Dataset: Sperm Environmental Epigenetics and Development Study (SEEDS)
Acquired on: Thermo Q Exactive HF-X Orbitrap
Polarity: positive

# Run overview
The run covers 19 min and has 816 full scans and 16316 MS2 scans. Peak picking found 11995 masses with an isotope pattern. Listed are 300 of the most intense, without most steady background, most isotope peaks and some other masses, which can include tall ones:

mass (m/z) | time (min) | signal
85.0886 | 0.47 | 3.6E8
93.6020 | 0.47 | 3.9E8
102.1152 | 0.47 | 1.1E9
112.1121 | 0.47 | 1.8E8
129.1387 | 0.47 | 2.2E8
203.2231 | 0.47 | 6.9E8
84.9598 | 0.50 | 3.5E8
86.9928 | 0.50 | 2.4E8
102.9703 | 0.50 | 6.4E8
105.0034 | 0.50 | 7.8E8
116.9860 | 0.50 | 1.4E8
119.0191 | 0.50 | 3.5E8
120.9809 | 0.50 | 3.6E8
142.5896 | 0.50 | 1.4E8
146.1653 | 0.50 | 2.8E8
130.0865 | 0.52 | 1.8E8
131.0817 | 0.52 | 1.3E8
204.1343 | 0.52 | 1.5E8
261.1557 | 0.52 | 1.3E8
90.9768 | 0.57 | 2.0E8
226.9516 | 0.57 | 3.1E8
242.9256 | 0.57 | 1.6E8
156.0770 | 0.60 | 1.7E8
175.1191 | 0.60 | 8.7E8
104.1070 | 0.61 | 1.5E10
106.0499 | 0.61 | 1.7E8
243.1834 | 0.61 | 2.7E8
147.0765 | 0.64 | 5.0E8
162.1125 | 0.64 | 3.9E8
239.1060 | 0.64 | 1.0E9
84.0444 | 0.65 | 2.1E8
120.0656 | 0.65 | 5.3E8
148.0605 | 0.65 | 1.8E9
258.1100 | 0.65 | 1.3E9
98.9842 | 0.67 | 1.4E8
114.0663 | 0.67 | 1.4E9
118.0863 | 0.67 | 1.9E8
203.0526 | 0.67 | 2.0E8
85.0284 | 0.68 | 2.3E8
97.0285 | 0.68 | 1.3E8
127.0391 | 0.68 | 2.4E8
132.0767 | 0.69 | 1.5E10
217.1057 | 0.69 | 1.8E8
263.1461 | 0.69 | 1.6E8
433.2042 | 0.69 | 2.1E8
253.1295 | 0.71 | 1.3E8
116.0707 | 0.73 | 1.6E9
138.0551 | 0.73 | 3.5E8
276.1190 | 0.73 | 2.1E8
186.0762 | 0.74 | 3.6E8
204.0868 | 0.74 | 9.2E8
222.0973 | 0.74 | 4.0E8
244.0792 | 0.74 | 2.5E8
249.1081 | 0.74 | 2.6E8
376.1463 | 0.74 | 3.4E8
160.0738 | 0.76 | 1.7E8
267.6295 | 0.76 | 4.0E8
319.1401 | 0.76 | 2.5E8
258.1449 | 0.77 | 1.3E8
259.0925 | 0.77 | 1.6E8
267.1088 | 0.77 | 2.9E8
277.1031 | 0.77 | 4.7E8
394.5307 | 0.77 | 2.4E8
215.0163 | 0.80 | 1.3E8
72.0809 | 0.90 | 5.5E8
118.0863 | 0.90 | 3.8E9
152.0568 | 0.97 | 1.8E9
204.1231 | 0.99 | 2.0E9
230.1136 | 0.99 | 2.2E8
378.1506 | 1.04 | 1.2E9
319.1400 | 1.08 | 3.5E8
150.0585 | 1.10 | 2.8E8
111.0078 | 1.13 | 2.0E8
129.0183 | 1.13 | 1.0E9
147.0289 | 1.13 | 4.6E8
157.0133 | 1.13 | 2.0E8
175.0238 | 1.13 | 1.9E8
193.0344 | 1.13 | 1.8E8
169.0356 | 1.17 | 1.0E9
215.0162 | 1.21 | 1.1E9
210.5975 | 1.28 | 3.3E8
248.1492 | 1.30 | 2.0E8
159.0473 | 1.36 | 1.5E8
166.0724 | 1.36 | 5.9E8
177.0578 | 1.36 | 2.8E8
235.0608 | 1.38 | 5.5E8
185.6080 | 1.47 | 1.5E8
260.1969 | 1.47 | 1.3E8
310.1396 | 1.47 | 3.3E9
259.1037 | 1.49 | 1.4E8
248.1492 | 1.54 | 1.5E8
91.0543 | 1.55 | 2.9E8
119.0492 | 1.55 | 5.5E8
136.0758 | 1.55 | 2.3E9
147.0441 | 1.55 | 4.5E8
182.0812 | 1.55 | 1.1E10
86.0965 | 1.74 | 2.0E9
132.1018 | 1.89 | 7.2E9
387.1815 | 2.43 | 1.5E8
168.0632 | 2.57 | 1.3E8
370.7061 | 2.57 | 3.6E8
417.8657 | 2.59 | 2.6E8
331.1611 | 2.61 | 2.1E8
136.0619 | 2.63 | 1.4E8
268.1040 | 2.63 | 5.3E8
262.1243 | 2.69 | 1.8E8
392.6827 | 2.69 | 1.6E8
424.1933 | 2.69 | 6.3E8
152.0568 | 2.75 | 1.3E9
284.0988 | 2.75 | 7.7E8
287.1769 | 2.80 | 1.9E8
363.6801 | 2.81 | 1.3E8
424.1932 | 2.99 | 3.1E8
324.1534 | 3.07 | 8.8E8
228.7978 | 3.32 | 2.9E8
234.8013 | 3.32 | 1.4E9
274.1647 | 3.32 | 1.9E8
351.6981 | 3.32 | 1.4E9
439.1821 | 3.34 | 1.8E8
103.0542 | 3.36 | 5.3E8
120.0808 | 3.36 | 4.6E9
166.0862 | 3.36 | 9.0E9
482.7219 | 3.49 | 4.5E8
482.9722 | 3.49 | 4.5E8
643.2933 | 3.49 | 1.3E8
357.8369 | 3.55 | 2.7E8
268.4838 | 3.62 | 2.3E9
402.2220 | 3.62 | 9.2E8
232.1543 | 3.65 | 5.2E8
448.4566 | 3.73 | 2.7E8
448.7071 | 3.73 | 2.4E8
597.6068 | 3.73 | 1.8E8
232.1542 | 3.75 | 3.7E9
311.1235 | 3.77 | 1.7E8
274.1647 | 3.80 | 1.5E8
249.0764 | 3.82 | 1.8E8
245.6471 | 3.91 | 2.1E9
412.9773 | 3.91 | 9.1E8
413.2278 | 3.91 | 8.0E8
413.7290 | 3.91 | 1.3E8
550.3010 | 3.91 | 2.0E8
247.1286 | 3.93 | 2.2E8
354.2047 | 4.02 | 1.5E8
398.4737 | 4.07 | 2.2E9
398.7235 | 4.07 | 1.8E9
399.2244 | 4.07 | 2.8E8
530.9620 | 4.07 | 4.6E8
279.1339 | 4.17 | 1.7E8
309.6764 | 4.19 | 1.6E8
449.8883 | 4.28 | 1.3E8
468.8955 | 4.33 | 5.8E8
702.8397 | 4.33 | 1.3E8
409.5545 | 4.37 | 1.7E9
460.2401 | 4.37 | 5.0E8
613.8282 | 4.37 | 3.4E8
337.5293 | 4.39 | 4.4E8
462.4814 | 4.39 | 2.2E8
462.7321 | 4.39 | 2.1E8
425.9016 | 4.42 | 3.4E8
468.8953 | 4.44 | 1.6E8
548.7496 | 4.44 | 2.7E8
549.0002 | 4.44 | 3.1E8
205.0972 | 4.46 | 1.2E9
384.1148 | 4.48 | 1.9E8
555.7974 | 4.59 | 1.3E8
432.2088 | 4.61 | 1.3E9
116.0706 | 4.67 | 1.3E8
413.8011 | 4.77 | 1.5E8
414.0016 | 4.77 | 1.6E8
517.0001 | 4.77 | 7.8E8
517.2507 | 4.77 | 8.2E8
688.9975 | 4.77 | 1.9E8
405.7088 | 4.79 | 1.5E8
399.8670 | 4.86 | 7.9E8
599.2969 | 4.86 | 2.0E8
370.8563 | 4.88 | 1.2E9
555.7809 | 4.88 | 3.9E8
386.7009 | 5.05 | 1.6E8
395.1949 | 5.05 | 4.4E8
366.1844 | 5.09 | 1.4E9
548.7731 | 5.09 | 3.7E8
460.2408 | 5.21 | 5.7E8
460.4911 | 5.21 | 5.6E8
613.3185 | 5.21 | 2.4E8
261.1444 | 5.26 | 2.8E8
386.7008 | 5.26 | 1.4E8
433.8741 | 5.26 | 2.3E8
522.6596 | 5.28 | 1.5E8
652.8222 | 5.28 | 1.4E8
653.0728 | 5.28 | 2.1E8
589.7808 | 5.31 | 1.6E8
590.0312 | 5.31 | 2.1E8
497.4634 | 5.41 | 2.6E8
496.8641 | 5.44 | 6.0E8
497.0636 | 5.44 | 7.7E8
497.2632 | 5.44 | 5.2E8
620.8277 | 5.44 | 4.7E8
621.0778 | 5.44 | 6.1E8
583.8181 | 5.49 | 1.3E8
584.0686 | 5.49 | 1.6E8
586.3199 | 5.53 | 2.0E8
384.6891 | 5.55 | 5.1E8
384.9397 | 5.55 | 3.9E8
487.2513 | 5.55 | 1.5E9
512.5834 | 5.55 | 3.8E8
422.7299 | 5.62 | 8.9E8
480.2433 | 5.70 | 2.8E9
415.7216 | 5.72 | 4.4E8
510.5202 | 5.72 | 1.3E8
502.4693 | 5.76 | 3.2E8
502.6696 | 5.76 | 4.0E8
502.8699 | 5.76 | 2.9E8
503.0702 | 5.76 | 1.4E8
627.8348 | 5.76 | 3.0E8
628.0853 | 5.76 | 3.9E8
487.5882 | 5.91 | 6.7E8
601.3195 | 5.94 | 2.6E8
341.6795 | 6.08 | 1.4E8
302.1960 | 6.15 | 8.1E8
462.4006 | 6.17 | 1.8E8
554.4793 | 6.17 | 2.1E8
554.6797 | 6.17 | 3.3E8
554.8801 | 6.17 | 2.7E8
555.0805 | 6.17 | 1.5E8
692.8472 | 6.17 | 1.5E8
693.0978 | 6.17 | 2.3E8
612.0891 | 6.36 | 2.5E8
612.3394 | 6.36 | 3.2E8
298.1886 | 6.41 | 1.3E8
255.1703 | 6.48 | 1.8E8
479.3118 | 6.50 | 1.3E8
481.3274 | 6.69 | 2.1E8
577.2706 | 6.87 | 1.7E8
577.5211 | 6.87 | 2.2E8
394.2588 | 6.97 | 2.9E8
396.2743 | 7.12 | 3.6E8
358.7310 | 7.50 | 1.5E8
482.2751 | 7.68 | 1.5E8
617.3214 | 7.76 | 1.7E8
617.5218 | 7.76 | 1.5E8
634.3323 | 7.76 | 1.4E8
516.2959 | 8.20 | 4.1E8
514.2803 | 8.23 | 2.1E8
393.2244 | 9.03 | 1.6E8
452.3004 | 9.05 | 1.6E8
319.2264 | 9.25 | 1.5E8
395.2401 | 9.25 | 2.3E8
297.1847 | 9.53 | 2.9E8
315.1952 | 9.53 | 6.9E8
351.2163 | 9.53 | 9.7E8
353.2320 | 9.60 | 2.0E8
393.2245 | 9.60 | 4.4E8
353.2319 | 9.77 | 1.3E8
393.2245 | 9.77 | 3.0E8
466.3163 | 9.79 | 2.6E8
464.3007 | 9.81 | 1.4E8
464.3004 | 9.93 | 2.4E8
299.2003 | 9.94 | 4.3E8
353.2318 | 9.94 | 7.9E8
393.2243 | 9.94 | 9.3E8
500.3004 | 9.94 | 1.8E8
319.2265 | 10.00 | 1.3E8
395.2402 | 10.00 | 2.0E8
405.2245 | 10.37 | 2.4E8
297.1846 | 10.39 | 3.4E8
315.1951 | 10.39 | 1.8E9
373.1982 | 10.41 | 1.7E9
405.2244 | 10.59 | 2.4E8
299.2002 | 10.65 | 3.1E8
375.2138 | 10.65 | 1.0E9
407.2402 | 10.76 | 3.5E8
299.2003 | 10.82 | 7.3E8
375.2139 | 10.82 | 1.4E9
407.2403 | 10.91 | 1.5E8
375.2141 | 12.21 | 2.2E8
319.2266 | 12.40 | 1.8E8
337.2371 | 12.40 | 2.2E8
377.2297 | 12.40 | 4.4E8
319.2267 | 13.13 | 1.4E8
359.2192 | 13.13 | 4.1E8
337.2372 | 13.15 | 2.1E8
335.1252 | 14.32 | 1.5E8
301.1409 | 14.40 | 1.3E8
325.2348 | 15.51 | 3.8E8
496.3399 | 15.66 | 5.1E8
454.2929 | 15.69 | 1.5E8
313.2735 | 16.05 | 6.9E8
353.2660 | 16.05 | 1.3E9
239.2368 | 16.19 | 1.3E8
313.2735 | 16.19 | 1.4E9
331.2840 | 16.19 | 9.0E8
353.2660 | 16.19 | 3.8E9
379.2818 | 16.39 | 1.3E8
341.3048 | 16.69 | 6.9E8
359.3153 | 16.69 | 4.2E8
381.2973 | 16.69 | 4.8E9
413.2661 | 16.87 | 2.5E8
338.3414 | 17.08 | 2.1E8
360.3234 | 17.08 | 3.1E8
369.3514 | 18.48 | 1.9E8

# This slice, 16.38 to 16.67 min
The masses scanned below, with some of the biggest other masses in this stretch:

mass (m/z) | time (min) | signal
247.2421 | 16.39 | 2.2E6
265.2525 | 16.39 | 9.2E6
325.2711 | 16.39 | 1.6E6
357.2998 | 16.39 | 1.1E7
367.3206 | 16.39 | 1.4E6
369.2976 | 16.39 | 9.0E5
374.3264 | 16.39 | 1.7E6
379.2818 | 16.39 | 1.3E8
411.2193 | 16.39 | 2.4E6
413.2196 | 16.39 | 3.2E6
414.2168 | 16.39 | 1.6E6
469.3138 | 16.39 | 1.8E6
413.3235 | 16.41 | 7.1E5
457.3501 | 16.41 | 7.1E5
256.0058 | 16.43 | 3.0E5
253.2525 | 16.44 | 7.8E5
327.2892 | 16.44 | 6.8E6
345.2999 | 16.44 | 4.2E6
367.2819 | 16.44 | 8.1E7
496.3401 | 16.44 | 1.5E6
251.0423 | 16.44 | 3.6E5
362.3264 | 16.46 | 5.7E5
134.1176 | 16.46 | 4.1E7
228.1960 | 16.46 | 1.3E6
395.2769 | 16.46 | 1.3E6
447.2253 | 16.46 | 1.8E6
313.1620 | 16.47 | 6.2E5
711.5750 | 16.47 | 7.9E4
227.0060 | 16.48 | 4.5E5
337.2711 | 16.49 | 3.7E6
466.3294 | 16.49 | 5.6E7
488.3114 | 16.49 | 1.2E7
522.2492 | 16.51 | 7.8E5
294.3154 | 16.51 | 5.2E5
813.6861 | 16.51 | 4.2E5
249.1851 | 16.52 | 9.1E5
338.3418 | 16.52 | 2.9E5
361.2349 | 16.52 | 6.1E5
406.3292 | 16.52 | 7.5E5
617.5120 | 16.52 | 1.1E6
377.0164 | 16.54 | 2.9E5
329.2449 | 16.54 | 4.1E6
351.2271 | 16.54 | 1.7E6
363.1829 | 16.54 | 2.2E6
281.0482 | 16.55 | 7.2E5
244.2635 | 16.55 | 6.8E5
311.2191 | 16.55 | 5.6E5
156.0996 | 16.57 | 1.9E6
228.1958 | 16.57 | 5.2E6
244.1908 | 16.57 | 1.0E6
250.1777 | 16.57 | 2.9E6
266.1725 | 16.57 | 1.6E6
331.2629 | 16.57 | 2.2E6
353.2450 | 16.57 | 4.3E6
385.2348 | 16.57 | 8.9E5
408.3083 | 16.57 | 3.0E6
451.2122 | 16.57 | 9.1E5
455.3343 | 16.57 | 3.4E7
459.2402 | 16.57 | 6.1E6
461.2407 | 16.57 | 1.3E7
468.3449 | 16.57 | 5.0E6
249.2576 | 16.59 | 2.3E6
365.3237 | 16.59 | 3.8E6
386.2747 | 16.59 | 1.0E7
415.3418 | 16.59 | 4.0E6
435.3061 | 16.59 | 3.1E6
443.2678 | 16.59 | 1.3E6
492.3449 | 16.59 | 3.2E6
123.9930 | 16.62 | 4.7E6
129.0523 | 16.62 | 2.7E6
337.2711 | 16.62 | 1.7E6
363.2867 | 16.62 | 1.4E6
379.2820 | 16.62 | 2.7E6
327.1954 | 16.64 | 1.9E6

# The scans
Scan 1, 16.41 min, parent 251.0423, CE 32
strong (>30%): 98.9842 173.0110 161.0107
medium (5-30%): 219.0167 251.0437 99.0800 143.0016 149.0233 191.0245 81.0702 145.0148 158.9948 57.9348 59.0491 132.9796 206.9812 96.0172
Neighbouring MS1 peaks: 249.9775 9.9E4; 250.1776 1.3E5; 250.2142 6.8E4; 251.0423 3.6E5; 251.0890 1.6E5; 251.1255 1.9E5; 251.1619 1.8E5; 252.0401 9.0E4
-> Reads as metal adduct ion. (p = 0.53) The spectrum may be mixed.

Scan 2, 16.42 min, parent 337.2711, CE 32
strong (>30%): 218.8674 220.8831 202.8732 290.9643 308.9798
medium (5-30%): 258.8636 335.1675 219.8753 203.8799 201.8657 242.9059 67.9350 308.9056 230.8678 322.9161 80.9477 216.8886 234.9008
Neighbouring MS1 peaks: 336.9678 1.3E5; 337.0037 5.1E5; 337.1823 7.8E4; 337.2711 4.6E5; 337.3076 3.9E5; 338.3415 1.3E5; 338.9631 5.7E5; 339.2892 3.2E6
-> Formula: undetermined. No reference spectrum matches. The spectrum may be mixed.

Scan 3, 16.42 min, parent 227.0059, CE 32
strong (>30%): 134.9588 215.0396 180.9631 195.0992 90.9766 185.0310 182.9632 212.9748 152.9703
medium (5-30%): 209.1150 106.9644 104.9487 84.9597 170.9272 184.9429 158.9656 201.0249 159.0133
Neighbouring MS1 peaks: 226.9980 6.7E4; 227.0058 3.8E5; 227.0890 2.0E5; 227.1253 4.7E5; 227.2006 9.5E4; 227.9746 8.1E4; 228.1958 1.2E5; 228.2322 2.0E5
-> Reads as nickel adduct ion (NiC6H12NO3Na+). (p = 0.52) The spectrum may be mixed.

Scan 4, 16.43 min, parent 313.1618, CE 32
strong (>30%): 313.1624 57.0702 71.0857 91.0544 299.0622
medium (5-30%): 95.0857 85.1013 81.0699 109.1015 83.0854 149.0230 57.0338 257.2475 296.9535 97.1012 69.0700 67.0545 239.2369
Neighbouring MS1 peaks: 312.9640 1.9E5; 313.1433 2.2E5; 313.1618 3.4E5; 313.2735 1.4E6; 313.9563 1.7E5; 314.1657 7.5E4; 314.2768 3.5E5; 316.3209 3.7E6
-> Low-mass fragments fit 109.1015 C8H13+, 97.1012 C7H13+, 95.0857 C7H11+, 91.0544 C7H7+, 85.1013 C6H13+, 83.0854 C6H11+, 81.0699 C6H9+, 71.0857 C5H11+, 69.0700 C5H9+, 67.0545 C5H7+, 57.0702 C4H9+, 57.0338 C3H5O+. Possible markers: 91.0544 (benzyl or tropylium). Formula: undetermined. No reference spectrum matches. The spectrum may be mixed.

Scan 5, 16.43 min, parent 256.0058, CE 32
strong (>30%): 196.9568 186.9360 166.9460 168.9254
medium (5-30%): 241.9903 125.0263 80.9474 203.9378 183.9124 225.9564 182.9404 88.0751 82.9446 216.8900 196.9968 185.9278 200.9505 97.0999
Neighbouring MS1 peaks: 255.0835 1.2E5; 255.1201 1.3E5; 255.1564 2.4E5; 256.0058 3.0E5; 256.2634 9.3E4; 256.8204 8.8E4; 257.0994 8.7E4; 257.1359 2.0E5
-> Reads as inorganic or metal-containing ion. (p = 0.80)

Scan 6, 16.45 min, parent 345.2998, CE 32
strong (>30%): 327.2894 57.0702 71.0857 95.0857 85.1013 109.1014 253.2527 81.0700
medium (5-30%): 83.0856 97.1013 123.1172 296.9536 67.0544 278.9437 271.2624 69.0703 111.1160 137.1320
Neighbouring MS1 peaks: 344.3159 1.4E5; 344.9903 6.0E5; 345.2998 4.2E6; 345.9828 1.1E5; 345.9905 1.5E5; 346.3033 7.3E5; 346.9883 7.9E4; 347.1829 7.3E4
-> Probably MG 17:0, C20H40O4, as [M+H]+. (p = 0.77).
Assigned peaks: 327.2894 C20H39O3+ (loss of H2O); 271.2624 C17H35O2+ (loss of C3H6O2); 253.2527 C17H33O+ (loss of C3H8O3); 137.1320 C10H17+; 123.1172 C9H15+; 111.1160 C8H15+; 109.1014 C8H13+; 97.1013 C7H13+; 95.0857 C7H11+; 85.1013 C6H13+; 83.0856 C6H11+; 81.0700 C6H9+; 71.0857 C5H11+; 69.0703 C5H9+; 67.0544 C5H7+; 57.0702 C4H9+

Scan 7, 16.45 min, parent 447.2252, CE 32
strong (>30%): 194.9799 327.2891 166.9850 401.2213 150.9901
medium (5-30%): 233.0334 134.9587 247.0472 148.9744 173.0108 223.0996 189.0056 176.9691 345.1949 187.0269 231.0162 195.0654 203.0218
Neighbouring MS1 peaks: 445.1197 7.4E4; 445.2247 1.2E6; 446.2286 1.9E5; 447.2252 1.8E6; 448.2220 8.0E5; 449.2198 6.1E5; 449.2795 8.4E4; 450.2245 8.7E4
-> Losses from the precursor: CH2O2 to 401.2213. Formula: undetermined. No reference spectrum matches.

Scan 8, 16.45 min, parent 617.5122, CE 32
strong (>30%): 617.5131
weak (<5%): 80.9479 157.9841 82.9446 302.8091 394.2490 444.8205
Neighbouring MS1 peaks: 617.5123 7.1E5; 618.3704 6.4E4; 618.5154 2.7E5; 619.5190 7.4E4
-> Reads as inorganic or metal-containing ion. (p = 0.65)

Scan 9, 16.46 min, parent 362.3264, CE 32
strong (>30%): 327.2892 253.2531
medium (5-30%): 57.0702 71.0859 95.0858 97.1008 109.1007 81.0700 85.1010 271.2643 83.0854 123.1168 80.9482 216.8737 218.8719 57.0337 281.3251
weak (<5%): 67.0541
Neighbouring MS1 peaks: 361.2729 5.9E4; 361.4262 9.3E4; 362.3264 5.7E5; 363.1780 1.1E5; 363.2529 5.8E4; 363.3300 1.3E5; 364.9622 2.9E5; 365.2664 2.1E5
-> Probably MG 17:0, C20H40O4, as [M+NH4]+. (p = 0.78).
Assigned peaks: 327.2892 C20H39O3+ (loss of H2O + NH3); 271.2643 C17H35O2+ (loss of C3H9NO2); 253.2531 C17H33O+; 123.1168 C9H15+; 109.1007 C8H13+; 97.1008 C7H13+; 95.0858 C7H11+; 85.1010 C6H13+; 83.0854 C6H11+; 81.0700 C6H9+; 71.0859 C5H11+; 67.0541 C5H7+; 57.0702 C4H9+; 57.0337 C3H5O+

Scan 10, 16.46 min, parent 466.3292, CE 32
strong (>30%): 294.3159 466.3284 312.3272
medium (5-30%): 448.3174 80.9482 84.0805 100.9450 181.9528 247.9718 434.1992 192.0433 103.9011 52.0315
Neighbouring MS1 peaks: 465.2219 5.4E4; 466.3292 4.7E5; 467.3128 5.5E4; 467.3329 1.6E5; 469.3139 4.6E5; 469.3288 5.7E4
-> Ion C23H49NO6P+, likely [M+H]+ of C23H48NO6P; structure open. (p = 0.93). Likely class: Glycerophospholipids.
Assigned peaks: 466.3284 C23H49NO6P+ precursor; 448.3174 C23H47NO5P+ (loss of H2O); 312.3272 C20H42NO+; 294.3159 C20H40N+; 84.0805 C5H10N+

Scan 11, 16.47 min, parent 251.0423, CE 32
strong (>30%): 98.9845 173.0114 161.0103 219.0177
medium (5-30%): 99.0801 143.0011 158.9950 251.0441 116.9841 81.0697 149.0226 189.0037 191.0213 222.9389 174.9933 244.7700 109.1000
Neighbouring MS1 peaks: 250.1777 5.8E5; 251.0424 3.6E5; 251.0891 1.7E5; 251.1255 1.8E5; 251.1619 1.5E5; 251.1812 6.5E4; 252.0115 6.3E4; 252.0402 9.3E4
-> Reads as metal adduct ion. (p = 0.53) The spectrum may be mixed.

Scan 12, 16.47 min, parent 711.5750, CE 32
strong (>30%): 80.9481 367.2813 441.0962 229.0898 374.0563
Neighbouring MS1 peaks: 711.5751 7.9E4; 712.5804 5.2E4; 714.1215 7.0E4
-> Composition C40H80NaO8+; not identified further. Another ion of the same compound would help confirm this.

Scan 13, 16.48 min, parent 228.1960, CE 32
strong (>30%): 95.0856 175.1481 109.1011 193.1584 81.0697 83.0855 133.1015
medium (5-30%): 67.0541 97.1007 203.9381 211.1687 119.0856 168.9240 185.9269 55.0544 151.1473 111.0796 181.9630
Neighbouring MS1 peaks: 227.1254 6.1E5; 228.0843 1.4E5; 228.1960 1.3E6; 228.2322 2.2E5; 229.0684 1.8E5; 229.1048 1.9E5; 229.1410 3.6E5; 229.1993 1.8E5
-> Composition C13H26NO2+; not identified further. (p = 1.00). Likely class: Fatty Acyls.
Assigned peaks: 211.1687 C13H23O2+ (loss of NH3); 193.1584 C13H21O+ (loss of H2O + NH3); 175.1481 C13H19+ (loss of 2 H2O + NH3); 151.1473 C11H19+ (loss of C2H7NO2); 133.1015 C10H13+; 119.0856 C9H11+; 111.0796 C7H11O+; 109.1011 C8H13+; 97.1007 C7H13+; 95.0856 C7H11+; 83.0855 C6H11+; 81.0697 C6H9+; 67.0541 C5H7+; 55.0544 C4H7+

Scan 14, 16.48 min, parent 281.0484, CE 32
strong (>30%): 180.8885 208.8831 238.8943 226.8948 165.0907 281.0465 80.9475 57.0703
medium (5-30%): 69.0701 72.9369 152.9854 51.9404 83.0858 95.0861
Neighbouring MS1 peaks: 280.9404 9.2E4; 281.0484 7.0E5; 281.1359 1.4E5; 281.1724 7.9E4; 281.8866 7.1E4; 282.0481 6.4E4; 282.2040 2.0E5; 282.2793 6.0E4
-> Reads as inorganic or metal-containing ion. (p = 0.80)

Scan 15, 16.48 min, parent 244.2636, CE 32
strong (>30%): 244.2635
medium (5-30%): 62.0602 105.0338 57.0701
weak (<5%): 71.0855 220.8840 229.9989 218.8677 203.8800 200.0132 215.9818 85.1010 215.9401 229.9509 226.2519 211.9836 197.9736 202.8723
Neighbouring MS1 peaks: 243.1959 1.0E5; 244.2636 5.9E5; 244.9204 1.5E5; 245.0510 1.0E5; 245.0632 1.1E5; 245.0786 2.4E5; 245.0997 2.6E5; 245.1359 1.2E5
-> Ion C15H34NO+, likely [M+H]+ of C15H33NO; structure open.

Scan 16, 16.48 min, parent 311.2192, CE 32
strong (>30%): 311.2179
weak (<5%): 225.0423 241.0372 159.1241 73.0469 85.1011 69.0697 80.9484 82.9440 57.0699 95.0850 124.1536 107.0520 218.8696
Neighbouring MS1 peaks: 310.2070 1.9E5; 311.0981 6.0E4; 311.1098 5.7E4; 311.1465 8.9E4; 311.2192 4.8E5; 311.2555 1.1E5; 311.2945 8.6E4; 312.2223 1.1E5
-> Reads as siloxane background ion. (p = 0.95)

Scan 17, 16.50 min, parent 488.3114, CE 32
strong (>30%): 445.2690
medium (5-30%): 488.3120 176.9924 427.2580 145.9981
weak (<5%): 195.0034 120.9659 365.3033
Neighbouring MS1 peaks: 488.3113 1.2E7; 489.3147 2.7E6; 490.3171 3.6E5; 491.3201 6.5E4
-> Appears at about the same time as scan 10, and together they fit one molecule, C23H48NO6P, as [M+H]+ there and [M+Na]+ here. Probably LPE O-18:1, C23H48NO6P, as [M+Na]+. (p = 0.72).
Assigned peaks: 488.3120 C23H48NNaO6P+ precursor; 445.2690 C21H43NaO6P+ (loss of C2H5N); 427.2580 C21H41NaO5P+ (loss of C2H7NO); 195.0034 C3H9NaO6P+; 176.9924 C3H7NaO5P+; 145.9981 C2H6NNaO3P+

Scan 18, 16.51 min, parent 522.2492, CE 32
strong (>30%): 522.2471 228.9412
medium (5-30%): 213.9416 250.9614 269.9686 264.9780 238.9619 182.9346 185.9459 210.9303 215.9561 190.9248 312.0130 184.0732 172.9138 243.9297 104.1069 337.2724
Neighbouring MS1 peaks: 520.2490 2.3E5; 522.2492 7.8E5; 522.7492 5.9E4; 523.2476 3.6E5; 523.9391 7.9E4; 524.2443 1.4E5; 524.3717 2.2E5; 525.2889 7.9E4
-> Low-mass fragments fit 104.1069 C5H14NO+. Ranked ion formulas (unconfirmed): C25H41NNaO7S+, score 0.20. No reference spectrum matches.

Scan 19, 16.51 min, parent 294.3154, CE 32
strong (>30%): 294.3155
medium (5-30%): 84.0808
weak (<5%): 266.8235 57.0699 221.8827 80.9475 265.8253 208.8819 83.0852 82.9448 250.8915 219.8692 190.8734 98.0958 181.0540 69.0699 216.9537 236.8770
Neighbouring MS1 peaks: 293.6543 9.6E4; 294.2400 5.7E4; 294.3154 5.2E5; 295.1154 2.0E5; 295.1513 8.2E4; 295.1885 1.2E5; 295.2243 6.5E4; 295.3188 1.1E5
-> Ion formula probably C20H40N+.

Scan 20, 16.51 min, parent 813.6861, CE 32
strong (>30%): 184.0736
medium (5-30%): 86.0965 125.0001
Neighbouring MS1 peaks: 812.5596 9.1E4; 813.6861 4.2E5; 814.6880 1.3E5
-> Lipid: SM 42:2;O2 (C47H93N2O6P, [M+H]+).
Assigned peaks: 184.0736 C5H15NO4P+; 125.0001 C2H6O4P+; 86.0965 C5H12N+

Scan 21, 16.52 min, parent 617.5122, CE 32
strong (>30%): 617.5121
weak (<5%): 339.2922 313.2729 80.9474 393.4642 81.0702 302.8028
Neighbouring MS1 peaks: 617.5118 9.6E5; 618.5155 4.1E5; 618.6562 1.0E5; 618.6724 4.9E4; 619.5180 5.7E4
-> Ion formula probably C37H70NaO5+. A better scan would help confirm this.

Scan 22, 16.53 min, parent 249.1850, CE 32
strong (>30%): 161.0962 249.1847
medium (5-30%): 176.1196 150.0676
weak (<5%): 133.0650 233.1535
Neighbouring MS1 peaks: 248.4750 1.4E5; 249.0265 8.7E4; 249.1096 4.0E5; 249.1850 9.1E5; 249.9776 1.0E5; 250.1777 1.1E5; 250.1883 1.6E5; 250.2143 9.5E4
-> Ion C16H25O2+, likely [M+H]+ of C16H24O2; structure open. (p = 0.87) Likely class: Organooxygen compounds. The spectrum may be mixed.
Assigned peaks: 249.1847 C16H25O2+ precursor; 176.1196 C12H16O+•; 161.0962 C11H13O+ (loss of C5H12O); 133.0650 C9H9O+

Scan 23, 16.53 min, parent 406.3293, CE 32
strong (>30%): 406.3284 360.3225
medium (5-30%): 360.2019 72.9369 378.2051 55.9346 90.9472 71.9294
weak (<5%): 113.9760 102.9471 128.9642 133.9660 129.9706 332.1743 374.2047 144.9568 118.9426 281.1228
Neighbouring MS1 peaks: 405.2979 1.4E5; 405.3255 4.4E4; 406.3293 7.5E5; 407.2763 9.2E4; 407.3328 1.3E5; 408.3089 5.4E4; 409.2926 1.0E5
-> Ion formula probably C23H45NNaO3+. A better scan would help confirm this.

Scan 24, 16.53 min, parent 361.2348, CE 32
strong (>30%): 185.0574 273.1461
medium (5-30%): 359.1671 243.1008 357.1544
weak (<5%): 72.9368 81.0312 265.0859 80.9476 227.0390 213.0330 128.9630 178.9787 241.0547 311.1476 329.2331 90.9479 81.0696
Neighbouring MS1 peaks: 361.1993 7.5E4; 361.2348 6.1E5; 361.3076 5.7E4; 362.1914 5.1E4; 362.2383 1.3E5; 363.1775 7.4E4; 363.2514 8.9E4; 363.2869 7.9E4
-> Ion formula probably C20H34NaO4+. A better scan would help confirm this. (p = 0.83).
Possible structures for C20H34O4 [M+Na]+ (probability): aphidicolin, CC1(CO)C(O)CCC2(C)C1CCC1CC3CC12CCC3(O)CO 11%; not listed 89%
Assigned peaks: 273.1461 C15H22NaO3+ (loss of C5H12O); 81.0312 C3H6NaO+

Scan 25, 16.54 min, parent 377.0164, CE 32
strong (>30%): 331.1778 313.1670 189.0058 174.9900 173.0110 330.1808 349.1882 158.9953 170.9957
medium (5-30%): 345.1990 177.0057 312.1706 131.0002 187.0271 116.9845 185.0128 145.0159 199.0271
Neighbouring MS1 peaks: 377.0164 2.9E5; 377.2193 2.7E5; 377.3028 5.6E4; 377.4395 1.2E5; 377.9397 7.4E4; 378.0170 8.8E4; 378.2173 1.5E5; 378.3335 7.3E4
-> Reads as inorganic or metal-containing ion. A better scan would help confirm this. (p = 0.78) The spectrum may be mixed.

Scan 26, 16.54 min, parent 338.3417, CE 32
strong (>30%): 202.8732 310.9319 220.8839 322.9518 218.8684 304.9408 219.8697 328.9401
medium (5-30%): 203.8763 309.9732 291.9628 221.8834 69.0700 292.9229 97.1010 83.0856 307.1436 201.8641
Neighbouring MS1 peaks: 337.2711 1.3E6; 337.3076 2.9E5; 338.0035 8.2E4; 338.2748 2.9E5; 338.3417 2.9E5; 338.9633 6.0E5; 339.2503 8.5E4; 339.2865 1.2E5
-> Ion formula probably C22H44NO+. Some main peaks are unassigned, so the spectrum may be mixed. The spectrum may be mixed.

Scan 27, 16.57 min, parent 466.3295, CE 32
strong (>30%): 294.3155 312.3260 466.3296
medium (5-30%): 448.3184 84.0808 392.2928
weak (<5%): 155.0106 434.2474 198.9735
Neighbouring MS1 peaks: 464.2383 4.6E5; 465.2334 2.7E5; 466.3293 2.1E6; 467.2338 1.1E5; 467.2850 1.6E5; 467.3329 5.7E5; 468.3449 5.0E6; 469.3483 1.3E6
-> Appears at about the same time as scan 17, and together they fit one molecule, C23H48NO6P, as [M+Na]+ there and [M+H]+ here. That would make the ion C23H49NO6P+.
Assigned peaks: 466.3296 C23H49NO6P+ precursor; 448.3184 C23H47NO5P+ (loss of H2O); 392.2928 C20H43NO4P+ (loss of C3H6O2); 312.3260 C20H42NO+; 294.3155 C20H40N+; 155.0106 C3H8O5P+; 84.0808 C5H10N+

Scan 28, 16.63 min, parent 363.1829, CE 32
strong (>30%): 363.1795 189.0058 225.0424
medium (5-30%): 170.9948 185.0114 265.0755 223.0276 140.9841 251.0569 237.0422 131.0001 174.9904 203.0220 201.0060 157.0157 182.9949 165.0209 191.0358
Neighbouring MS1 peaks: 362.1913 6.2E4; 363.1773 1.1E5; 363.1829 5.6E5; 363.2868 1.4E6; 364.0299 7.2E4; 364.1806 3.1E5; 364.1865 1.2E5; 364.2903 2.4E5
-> Reads as metal adduct ion. (p = 0.92) The spectrum may be mixed.

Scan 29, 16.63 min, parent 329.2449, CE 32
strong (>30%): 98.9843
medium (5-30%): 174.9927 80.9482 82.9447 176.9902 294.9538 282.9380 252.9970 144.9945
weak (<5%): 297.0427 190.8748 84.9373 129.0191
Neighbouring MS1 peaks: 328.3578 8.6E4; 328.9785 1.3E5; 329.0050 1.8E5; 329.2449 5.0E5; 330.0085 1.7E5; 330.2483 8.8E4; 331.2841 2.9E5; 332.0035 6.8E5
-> Composition C20H34NaO2+; not identified further. Another ion of the same compound would help confirm this. (p = 0.97)

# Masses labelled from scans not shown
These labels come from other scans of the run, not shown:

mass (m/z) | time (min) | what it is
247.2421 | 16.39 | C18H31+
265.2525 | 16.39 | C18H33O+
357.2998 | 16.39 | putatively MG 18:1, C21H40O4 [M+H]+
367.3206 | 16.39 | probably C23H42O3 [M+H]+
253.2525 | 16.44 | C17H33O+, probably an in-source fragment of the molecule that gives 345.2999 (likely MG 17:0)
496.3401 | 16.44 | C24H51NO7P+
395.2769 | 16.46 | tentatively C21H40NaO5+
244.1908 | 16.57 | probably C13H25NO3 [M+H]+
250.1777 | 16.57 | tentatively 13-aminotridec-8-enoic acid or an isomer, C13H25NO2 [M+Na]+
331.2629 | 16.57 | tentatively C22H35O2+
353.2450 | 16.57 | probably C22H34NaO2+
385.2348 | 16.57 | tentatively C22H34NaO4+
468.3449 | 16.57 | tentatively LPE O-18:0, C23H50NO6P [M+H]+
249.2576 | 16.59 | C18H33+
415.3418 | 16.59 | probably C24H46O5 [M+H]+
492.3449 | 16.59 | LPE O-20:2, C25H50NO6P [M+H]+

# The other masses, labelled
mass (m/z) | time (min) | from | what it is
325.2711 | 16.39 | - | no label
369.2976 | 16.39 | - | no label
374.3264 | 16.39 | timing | probably [M+NH4]+ of the molecule that gives 357.2998 (putatively MG 18:1)
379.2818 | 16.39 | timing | probably [M+Na]+ of the molecule that gives 357.2998 (putatively MG 18:1)
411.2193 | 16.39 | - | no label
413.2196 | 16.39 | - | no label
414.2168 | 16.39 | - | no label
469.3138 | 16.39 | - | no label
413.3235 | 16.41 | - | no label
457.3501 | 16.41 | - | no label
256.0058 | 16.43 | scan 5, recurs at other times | probably an inorganic or metal-containing ion (perhaps background, or a peak's tail)
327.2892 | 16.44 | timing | probably [M+H-H2O]+ of the molecule that gives 345.2999 (likely MG 17:0)
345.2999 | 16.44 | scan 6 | likely MG 17:0, C20H40O4 [M+H]+
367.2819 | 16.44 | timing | probably [M+Na]+ of the molecule that gives 345.2999 (likely MG 17:0)
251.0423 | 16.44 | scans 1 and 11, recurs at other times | probably a metal adduct ion (perhaps background, or a peak's tail)
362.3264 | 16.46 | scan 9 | likely MG 17:0, C20H40O4 [M+NH4]+
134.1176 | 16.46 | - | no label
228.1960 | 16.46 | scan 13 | C13H26NO2+
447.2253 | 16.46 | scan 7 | no label
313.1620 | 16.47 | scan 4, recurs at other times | no label (perhaps background, or a peak's tail)
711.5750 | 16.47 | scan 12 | probably C40H80NaO8+
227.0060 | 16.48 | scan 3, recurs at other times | probably a nickel adduct ion (perhaps background, or a peak's tail)
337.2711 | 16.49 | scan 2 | no label
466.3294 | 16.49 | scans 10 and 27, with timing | probably [M+H]+ of the molecule that gives 488.3114 (likely LPE O-18:1)
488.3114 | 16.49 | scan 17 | likely LPE O-18:1, C23H48NO6P [M+Na]+
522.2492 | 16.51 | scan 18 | no label
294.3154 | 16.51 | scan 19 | tentatively C20H40N+
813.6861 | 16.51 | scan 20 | SM 42:2;O2, C47H93N2O6P [M+H]+
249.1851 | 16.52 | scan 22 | probably C16H24O2 [M+H]+ (the spectrum may be mixed)
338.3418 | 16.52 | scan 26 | tentatively C22H44NO+ (the spectrum may be mixed)
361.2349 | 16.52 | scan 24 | tentatively C20H34NaO4+
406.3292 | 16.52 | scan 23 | tentatively C23H45NNaO3+
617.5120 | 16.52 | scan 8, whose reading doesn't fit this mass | no label
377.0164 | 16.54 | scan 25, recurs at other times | probably an inorganic or metal-containing ion (perhaps background, or a peak's tail)
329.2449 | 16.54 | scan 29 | probably C20H34NaO2+
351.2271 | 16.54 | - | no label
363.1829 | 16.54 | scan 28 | probably a metal adduct ion
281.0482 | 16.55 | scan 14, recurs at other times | probably an inorganic or metal-containing ion (perhaps background, or a peak's tail)
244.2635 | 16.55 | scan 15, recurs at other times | probably C15H33NO [M+H]+ (perhaps background, or a peak's tail)
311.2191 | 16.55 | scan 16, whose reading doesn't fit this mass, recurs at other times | no label (perhaps background, or a peak's tail)
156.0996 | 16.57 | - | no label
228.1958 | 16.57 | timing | probably [M+H]+ of the molecule that gives 250.1777 (tentatively 13-aminotridec-8-enoic acid or an isomer)
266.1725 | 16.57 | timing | probably [M+Na]+ of the molecule that gives 244.1908 (C13H25NO3)
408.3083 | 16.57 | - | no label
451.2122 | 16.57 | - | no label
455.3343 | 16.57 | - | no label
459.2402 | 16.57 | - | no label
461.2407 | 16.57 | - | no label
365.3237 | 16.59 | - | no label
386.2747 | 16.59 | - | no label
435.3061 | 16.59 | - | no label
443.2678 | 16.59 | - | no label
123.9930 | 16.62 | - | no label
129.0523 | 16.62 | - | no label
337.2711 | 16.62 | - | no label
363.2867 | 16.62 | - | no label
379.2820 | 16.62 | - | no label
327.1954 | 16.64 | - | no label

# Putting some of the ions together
- At 16.39 min, 3 masses probably come from one molecule, putatively MG 18:1 (C21H40O4): 357.2998 [M+H]+, 379.2818 [M+Na]+ and 374.3264 [M+NH4]+.
- At 16.44 min, 4 masses probably come from one molecule, likely MG 17:0 (C20H40O4): 345.2999 [M+H]+, 367.2819 [M+Na]+, 327.2892 [M+H-H2O]+ and 253.2525 fragment.
- At 16.49 min, 2 masses probably come from one molecule, likely LPE O-18:1 (C23H48NO6P): 488.3114 [M+Na]+ and 466.3294 [M+H]+.
- At 16.57 min, 2 masses probably come from one molecule, tentatively 13-aminotridec-8-enoic acid or an isomer (C13H25NO2): 250.1777 [M+Na]+ and 228.1958 [M+H]+.
- At 16.57 min, 2 masses probably come from one molecule, C13H25NO3: 244.1908 [M+H]+ and 266.1725 [M+Na]+.